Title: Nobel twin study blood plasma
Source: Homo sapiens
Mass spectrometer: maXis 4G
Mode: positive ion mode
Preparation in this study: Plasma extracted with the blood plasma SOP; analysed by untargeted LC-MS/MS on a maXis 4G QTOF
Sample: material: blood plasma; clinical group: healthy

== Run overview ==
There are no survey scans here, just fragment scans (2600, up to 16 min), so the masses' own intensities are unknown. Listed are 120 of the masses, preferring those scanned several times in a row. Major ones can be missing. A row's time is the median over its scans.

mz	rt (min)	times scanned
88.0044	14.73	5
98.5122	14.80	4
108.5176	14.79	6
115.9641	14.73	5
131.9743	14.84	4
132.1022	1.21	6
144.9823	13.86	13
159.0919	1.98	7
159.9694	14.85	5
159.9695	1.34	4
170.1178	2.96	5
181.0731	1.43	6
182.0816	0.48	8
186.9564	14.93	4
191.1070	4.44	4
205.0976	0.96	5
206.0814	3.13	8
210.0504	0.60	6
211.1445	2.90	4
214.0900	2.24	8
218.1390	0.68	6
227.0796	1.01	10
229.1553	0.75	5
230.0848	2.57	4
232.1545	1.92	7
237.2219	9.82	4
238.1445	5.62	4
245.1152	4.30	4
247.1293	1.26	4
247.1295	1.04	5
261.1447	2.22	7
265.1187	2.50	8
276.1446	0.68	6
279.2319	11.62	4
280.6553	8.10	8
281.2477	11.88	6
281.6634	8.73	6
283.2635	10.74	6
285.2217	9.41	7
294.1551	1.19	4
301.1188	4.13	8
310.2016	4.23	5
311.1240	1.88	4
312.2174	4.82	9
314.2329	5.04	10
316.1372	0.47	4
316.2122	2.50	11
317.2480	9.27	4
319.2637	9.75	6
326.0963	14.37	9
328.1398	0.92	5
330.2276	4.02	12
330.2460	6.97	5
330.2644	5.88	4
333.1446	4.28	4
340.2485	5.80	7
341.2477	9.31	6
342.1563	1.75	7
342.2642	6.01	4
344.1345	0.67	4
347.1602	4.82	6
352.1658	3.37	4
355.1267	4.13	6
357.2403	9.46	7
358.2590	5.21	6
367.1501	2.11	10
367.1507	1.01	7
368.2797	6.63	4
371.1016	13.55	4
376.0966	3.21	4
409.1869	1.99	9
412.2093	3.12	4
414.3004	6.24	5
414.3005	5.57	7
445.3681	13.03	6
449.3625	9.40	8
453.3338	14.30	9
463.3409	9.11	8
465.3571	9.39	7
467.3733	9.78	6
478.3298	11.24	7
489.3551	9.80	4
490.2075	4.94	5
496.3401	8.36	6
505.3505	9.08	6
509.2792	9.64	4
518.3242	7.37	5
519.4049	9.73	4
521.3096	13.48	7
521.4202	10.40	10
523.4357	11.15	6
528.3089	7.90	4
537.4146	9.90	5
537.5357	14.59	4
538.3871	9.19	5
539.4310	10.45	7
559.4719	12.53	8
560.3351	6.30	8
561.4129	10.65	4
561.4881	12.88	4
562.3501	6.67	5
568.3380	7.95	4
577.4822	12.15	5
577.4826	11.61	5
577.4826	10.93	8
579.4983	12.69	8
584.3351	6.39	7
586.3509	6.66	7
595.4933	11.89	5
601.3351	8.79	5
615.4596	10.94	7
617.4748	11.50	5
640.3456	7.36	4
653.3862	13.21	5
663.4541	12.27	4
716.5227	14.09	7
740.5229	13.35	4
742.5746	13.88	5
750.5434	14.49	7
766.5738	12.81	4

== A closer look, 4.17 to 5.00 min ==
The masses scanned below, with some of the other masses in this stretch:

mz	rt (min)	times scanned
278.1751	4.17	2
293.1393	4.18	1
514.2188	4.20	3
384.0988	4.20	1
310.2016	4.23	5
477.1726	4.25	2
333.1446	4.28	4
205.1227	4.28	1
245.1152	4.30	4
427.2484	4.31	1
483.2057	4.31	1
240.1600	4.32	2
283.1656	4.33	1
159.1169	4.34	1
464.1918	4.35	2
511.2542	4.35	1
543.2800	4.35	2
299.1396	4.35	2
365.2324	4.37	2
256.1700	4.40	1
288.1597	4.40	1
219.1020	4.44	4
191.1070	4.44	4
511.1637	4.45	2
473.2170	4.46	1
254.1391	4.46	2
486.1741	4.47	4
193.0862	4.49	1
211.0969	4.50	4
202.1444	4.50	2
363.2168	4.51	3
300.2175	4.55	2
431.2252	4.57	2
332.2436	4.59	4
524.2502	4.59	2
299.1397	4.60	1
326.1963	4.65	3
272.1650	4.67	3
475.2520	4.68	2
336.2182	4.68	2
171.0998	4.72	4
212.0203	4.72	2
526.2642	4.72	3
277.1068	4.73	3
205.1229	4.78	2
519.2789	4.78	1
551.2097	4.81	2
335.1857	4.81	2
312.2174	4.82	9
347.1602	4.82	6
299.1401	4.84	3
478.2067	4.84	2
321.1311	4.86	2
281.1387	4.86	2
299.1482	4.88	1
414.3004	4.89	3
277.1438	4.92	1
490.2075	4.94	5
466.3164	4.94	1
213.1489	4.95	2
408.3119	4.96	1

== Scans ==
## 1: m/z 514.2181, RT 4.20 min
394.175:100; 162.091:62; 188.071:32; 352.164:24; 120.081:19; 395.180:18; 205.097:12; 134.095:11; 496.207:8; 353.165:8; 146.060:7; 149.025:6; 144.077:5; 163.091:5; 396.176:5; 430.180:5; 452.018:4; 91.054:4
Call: Likely formula C26H31N3O8 ([M+H]+, ion C26H32N3O8+). Estimated probability 0.81.
Chance of each structure for C26H31N3O8 [M+H]+:
  O=C(O)C(Cc1c[nH]c2ccccc12)NC(=O)C(Cc1ccccc1)NC1OC(CO)C(O)C(O)C1O (in silico) 0.17
  other 0.83
Peak formulas, by exact mass:
  91.054 C7H7+
  120.081 C8H10N+
  144.077 C5H10N3O2+
  146.060 C9H8NO+
  162.091 C10H12NO+
  188.071 C11H10NO2+
  205.097 C11H13N2O2+
  352.164 C17H24N2O6+•
  394.175 C22H24N3O4+ loss of C4H8O4
  396.176 C18H26N3O7+ loss of C8H6O
  496.207 C26H30N3O7+ loss of H2O

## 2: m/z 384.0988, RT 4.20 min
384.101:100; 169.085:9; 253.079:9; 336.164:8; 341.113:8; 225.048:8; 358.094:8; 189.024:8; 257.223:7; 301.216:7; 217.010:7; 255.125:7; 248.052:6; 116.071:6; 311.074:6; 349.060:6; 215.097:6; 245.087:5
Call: Tentative composition C17H19N3NaO4S+. This scan alone may not settle the call.

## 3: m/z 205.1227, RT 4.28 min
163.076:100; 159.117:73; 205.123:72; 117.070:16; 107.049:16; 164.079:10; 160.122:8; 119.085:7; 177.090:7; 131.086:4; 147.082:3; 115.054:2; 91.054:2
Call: Ion formula C13H17O2+; adduct and structure open. Estimated probability 1.00.
Peak formulas, by exact mass:
  107.049 C7H7O+ loss of C6H10O
  117.070 C9H9+ loss of C4H8O2
  119.085 C9H11+ loss of C4H6O2
  131.086 C10H11+ loss of C3H6O2
  159.117 C12H15+ loss of CH2O2
  163.076 C10H11O2+ loss of C3H6
  177.090 C11H13O2+ loss of C2H4
  205.123 C13H17O2+ (precursor)

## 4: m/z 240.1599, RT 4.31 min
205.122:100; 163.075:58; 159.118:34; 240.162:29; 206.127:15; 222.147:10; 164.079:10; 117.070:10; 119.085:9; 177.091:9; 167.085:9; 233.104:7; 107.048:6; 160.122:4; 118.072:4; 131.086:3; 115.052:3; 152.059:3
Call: [M+NH4]+ of C13H18O3, probably 2-Hydroxyibuprofen, CC(C(=O)O)c1ccc(CC(C)(C)O)cc1. This scan alone may not settle the call. Estimated probability 0.75.
Chance of each structure for C13H18O3 [M+NH4]+:
  2-Hydroxyibuprofen, CC(C(=O)O)c1ccc(CC(C)(C)O)cc1 0.75
  1-Hydroxyibuprofen, CC(C(=O)O)c1ccc(C(O)C(C)C)cc1 0.03
  other 0.22
Peak formulas, by exact mass:
  117.070 C9H9+
  159.118 C12H15+
  163.075 C10H11O2+
  177.091 C11H13O2+
  205.122 C13H17O2+ loss of H2O + NH3
  240.162 C13H22NO3+ (precursor)

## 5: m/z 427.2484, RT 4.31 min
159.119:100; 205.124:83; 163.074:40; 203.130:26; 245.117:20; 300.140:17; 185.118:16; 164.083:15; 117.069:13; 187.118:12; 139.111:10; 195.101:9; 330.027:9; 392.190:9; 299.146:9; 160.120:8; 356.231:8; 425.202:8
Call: Tentative composition C26H35O5+. This scan alone may not settle the call. Much of the strong signal is not assigned to this ion.

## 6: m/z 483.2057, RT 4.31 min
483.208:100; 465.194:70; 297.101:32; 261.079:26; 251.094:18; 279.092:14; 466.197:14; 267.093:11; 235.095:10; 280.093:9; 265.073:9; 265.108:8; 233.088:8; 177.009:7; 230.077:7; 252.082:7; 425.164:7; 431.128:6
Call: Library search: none. Ranked ion formulas (unconfirmed): C25H31N4O4S+ 0.21. Neutral losses: H2O to 465.194.

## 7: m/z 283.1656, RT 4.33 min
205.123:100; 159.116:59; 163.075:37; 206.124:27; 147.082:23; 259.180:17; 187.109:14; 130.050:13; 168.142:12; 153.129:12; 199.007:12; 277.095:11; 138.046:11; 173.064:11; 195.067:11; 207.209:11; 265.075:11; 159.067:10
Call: Tentative composition C14H23N2O4+.

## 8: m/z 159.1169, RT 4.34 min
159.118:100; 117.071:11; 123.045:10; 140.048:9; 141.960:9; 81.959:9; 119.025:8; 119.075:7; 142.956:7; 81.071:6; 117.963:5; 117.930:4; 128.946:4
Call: Ion formula C12H15+; adduct and structure open. This scan alone may not settle the call.

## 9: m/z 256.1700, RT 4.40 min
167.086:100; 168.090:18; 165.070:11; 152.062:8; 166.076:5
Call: Ion formula C17H22NO+; adduct and structure open. Estimated probability 1.00.
Peak formulas, by exact mass:
  167.086 C13H11+ loss of C4H11NO

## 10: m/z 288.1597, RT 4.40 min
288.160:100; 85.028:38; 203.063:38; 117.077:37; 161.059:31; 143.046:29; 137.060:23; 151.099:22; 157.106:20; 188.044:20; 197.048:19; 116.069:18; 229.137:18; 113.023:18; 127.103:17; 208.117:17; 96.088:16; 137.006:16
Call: Likely formula C17H21NO3 ([M+H]+, ion C17H22NO3+). Much of the strong signal is not assigned to this ion.

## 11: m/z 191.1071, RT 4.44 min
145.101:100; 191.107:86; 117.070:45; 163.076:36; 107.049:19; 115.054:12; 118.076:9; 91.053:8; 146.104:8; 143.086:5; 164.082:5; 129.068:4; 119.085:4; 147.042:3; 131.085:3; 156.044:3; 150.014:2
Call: Likely formula C12H14O2 ([M+H]+, ion C12H15O2+). Estimated probability 0.79.
Peak formulas, by exact mass:
  107.049 C7H7O+ loss of C5H8O
  115.054 C9H7+ loss of C3H8O2
  117.070 C9H9+ loss of C3H6O2
  143.086 C11H11+ loss of CH4O2
  145.101 C11H13+ loss of CH2O2
  163.076 C10H11O2+ loss of C2H4
  191.107 C12H15O2+ (precursor)

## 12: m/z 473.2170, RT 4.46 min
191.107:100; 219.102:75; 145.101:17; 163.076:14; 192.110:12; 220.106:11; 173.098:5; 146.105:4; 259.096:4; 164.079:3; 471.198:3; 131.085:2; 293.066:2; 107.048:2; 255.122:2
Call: Ion formula C26H33O8+; adduct and structure open. Estimated probability 0.98. Class: Phenylpropanoic acids.
Peak formulas, by exact mass:
  145.101 C11H13+
  163.076 C10H11O2+
  191.107 C12H15O2+
  219.102 C13H15O3+

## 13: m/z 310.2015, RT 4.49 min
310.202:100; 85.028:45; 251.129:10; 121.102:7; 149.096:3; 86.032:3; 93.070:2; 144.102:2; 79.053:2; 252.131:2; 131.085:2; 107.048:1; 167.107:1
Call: [M+H]+ of CAR 10:3, C17H27NO4 (rule-based lipid annotation).
Peak formulas, by exact mass:
  85.028 C4H5O2+
  93.070 C7H9+
  121.102 C9H13+ loss of C8H15NO4
  144.102 C7H14NO2+ loss of C10H14O2
  149.096 C10H13O+ loss of C7H15NO3
  251.129 C14H19O4+ loss of C3H9N
  310.202 C17H28NO4+ (precursor)

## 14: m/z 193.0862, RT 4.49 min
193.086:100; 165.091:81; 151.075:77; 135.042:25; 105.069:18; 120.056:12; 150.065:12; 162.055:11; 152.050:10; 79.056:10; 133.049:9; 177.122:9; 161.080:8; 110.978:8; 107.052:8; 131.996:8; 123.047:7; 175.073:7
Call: Ion formula C11H13O3+; adduct and structure open. Another ion of the same compound would help confirm this. Estimated probability 0.98.
Peak formulas, by exact mass:
  105.069 C8H9+ loss of C3H4O3
  151.075 C9H11O2+ loss of C2H2O
  165.091 C10H13O2+ loss of CO
  193.086 C11H13O3+ (precursor)

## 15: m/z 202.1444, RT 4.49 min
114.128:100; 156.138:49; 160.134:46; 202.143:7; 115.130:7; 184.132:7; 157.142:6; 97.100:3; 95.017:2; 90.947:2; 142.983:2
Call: [M+H]+ of C10H19NO3, probably N-Acetylaminooctanoic acid, CCCCCCC(NC(C)=O)C(=O)O. Estimated probability 0.72.
Chance of each structure for C10H19NO3 [M+H]+:
  N-Acetylaminooctanoic acid, CCCCCCC(NC(C)=O)C(=O)O 0.72
  other 0.28
Peak formulas, by exact mass:
  114.128 C7H16N+ loss of C3H4O3
  156.138 C9H18NO+ loss of CH2O2
  160.134 C8H18NO2+ loss of C2H2O
  202.143 C10H20NO3+ (precursor)

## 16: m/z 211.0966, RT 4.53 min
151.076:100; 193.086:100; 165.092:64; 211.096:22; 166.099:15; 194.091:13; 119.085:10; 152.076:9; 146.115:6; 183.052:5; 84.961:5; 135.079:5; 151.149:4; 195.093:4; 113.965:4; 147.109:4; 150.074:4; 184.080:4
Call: Likely formula C11H14O4 ([M+H]+, ion C11H15O4+). Estimated probability 0.96. Class: Phenylpropanoic acids.
Chance of each structure for C11H14O4 [M+H]+:
  3-(3,5-dimethoxyphenyl)propanoic acid, COc1cc(CCC(=O)O)cc(OC)c1 0.28
  other 0.72
Peak formulas, by exact mass:
  119.085 C9H11+ loss of C2H4O4
  151.076 C9H11O2+ loss of C2H4O2
  165.092 C10H13O2+ loss of CH2O2
  166.099 C10H14O2+•
  193.086 C11H13O3+ loss of H2O
  211.096 C11H15O4+ (precursor)

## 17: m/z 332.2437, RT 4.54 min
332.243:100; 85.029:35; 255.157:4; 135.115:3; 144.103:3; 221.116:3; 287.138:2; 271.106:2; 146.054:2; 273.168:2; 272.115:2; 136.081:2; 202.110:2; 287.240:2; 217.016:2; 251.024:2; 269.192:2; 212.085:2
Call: Level 3: CAR 10:0;O | C17H33NO5 | [M+H]+. The places of the oxygens and of any double bond are not determined.
Peak formulas, by exact mass:
  85.029 C4H5O2+
  144.103 C7H14NO2+ loss of C10H20O3
  332.243 C17H34NO5+ (precursor)

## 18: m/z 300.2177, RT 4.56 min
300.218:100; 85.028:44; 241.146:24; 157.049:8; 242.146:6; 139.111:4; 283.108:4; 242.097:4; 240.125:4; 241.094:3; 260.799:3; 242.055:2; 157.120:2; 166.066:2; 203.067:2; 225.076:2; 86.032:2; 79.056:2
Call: Ion formula C16H30NO4+; adduct and structure open. Estimated probability 0.92.
Peak formulas, by exact mass:
  85.028 C4H5O2+
  139.111 C9H15O+ loss of C7H15NO3
  157.049 C7H9O4+ loss of C9H21N
  300.218 C16H30NO4+ (precursor)

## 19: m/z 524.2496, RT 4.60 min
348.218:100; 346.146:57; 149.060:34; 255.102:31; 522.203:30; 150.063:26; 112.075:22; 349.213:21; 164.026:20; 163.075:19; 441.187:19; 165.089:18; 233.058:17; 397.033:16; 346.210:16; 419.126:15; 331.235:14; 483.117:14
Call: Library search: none. No formula scored well. Neutral losses: C6H8O6 to 348.218.

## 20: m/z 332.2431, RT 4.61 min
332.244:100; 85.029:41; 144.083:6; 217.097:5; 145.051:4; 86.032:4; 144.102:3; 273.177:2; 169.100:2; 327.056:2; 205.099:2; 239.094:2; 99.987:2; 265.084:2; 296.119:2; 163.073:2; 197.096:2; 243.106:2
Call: [M+H]+ of CAR 10:0;O, C17H33NO5 (rule-based lipid annotation). Only the carbons, unsaturation and extra oxygens of the chain are known.
Peak formulas, by exact mass:
  85.029 C4H5O2+
  144.102 C7H14NO2+ loss of C10H20O3
  332.244 C17H34NO5+ (precursor)

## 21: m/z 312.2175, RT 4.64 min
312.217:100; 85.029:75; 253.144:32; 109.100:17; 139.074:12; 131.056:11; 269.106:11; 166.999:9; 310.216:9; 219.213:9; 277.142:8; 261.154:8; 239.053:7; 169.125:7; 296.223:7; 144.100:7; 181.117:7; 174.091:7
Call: Ion formula C17H30NO4+; adduct and structure open. Estimated probability 0.94.
Peak formulas, by exact mass:
  85.029 C4H5O2+
  253.144 C14H21O4+ loss of C3H9N
  312.217 C17H30NO4+ (precursor)

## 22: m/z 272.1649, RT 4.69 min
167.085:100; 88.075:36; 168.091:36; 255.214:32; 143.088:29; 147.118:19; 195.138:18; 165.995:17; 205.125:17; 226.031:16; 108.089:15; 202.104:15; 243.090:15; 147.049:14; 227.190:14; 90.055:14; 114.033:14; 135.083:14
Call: Ion formula C17H22NO2+; adduct and structure open. This scan alone may not settle the call. Much of the strong signal is not assigned to this ion.

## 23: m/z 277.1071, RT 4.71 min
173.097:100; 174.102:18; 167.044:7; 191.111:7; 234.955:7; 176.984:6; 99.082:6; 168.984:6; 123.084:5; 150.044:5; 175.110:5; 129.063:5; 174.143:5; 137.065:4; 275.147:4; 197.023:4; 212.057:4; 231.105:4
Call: Ion formula C15H17O5+; adduct and structure open. Estimated probability 0.93.
Peak formulas, by exact mass:
  173.097 C12H13O+ loss of C3H4O4

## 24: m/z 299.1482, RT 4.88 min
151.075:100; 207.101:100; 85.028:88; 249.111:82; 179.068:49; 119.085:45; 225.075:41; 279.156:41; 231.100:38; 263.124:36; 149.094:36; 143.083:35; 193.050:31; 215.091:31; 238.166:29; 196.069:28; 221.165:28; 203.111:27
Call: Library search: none. No formula scored well. Neutral losses: C6H12O6 to 119.085. Fragments with one fitting formula: 119.085 C9H11+, 85.028 C4H5O2+.

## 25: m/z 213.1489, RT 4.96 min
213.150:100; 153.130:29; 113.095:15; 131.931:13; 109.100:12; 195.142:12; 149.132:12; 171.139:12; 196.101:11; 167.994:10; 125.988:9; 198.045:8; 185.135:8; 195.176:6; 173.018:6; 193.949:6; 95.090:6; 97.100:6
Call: Ion formula C12H21O3+; adduct and structure open.

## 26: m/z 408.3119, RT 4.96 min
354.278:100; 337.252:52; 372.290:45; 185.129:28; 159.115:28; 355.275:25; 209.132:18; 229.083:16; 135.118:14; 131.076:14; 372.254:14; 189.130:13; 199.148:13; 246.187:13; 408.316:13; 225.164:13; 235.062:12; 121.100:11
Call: Likely formula C24H41NO4 ([M+H]+, ion C24H42NO4+). Estimated probability 0.77.
Chance of each structure for C24H41NO4 [M+H]+:
  CC(CCC(N)=O)C1CCC2C3C(O)CC4CC(O)CCC4(C)C3CC(O)C12C 0.39
  other 0.61
Peak formulas, by exact mass:
  199.148 C15H19+
  209.132 C16H17+
  337.252 C24H33O+
  372.290 C24H38NO2+ loss of 2 H2O

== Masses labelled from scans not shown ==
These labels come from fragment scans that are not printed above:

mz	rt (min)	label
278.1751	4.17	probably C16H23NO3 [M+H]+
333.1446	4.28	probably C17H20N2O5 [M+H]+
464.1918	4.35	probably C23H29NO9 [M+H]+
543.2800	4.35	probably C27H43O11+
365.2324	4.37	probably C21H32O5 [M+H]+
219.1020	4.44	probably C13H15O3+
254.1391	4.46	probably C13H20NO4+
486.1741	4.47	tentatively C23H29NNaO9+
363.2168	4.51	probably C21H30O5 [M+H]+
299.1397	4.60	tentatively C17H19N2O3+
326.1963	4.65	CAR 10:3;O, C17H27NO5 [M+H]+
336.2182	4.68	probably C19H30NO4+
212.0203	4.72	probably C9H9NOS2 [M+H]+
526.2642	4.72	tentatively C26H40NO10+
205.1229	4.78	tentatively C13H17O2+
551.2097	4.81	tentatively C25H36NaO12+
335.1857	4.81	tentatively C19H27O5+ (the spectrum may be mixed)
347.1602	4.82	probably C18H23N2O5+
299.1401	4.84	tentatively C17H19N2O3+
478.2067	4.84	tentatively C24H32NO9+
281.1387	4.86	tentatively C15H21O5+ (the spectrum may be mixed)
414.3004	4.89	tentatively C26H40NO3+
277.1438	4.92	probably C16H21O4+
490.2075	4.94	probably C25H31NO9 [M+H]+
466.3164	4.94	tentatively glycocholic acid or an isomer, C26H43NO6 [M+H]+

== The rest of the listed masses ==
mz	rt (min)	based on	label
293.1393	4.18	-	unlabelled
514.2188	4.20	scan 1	probably C26H31N3O8 [M+H]+
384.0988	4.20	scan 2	tentatively C17H19N3NaO4S+
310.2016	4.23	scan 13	CAR 10:3, C17H27NO4 [M+H]+
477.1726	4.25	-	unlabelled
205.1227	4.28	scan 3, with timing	probably [M+H-H2O]+ of the molecule that gives 240.1600 (likely 2-Hydroxyibuprofen)
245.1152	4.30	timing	probably [M+Na]+ of the molecule that gives 240.1600 (likely 2-Hydroxyibuprofen)
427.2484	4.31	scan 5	tentatively C26H35O5+ (the spectrum may be mixed)
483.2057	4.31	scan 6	unlabelled
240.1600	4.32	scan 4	likely 2-Hydroxyibuprofen, C13H18O3 [M+NH4]+
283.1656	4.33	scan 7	tentatively C14H23N2O4+
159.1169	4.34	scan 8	probably C12H15+
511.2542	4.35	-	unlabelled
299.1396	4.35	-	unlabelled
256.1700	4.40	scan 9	C17H22NO+
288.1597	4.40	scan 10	probably C17H21NO3 [M+H]+ (the spectrum may be mixed)
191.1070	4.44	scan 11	probably C12H14O2 [M+H]+
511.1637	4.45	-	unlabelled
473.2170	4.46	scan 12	C26H33O8+
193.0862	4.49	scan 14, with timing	probably [M+H-H2O]+ of the molecule that gives 211.0969 (C11H14O4)
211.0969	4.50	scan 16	probably C11H14O4 [M+H]+
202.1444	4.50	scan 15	likely N-Acetylaminooctanoic acid, C10H19NO3 [M+H]+
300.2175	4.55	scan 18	C16H30NO4+
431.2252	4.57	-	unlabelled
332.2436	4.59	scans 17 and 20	CAR 10:0;O, C17H33NO5 [M+H]+
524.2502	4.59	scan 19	unlabelled
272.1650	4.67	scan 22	probably C17H22NO2+ (the spectrum may be mixed)
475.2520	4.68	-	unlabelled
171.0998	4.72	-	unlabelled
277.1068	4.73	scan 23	C15H17O5+
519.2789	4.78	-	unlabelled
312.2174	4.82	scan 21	C17H30NO4+
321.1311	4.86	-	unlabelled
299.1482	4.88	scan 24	unlabelled
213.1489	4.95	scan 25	probably C12H21O3+
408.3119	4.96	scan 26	probably C24H41NO4 [M+H]+

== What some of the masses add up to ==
- At 4.32 min, 3 masses probably come from one molecule, likely 2-Hydroxyibuprofen (C13H18O3): 240.1600 [M+NH4]+, 245.1152 [M+Na]+ and 205.1227 [M+H-H2O]+.
- At 4.50 min, 2 masses probably come from one molecule, C11H14O4: 211.0969 [M+H]+ and 193.0862 [M+H-H2O]+.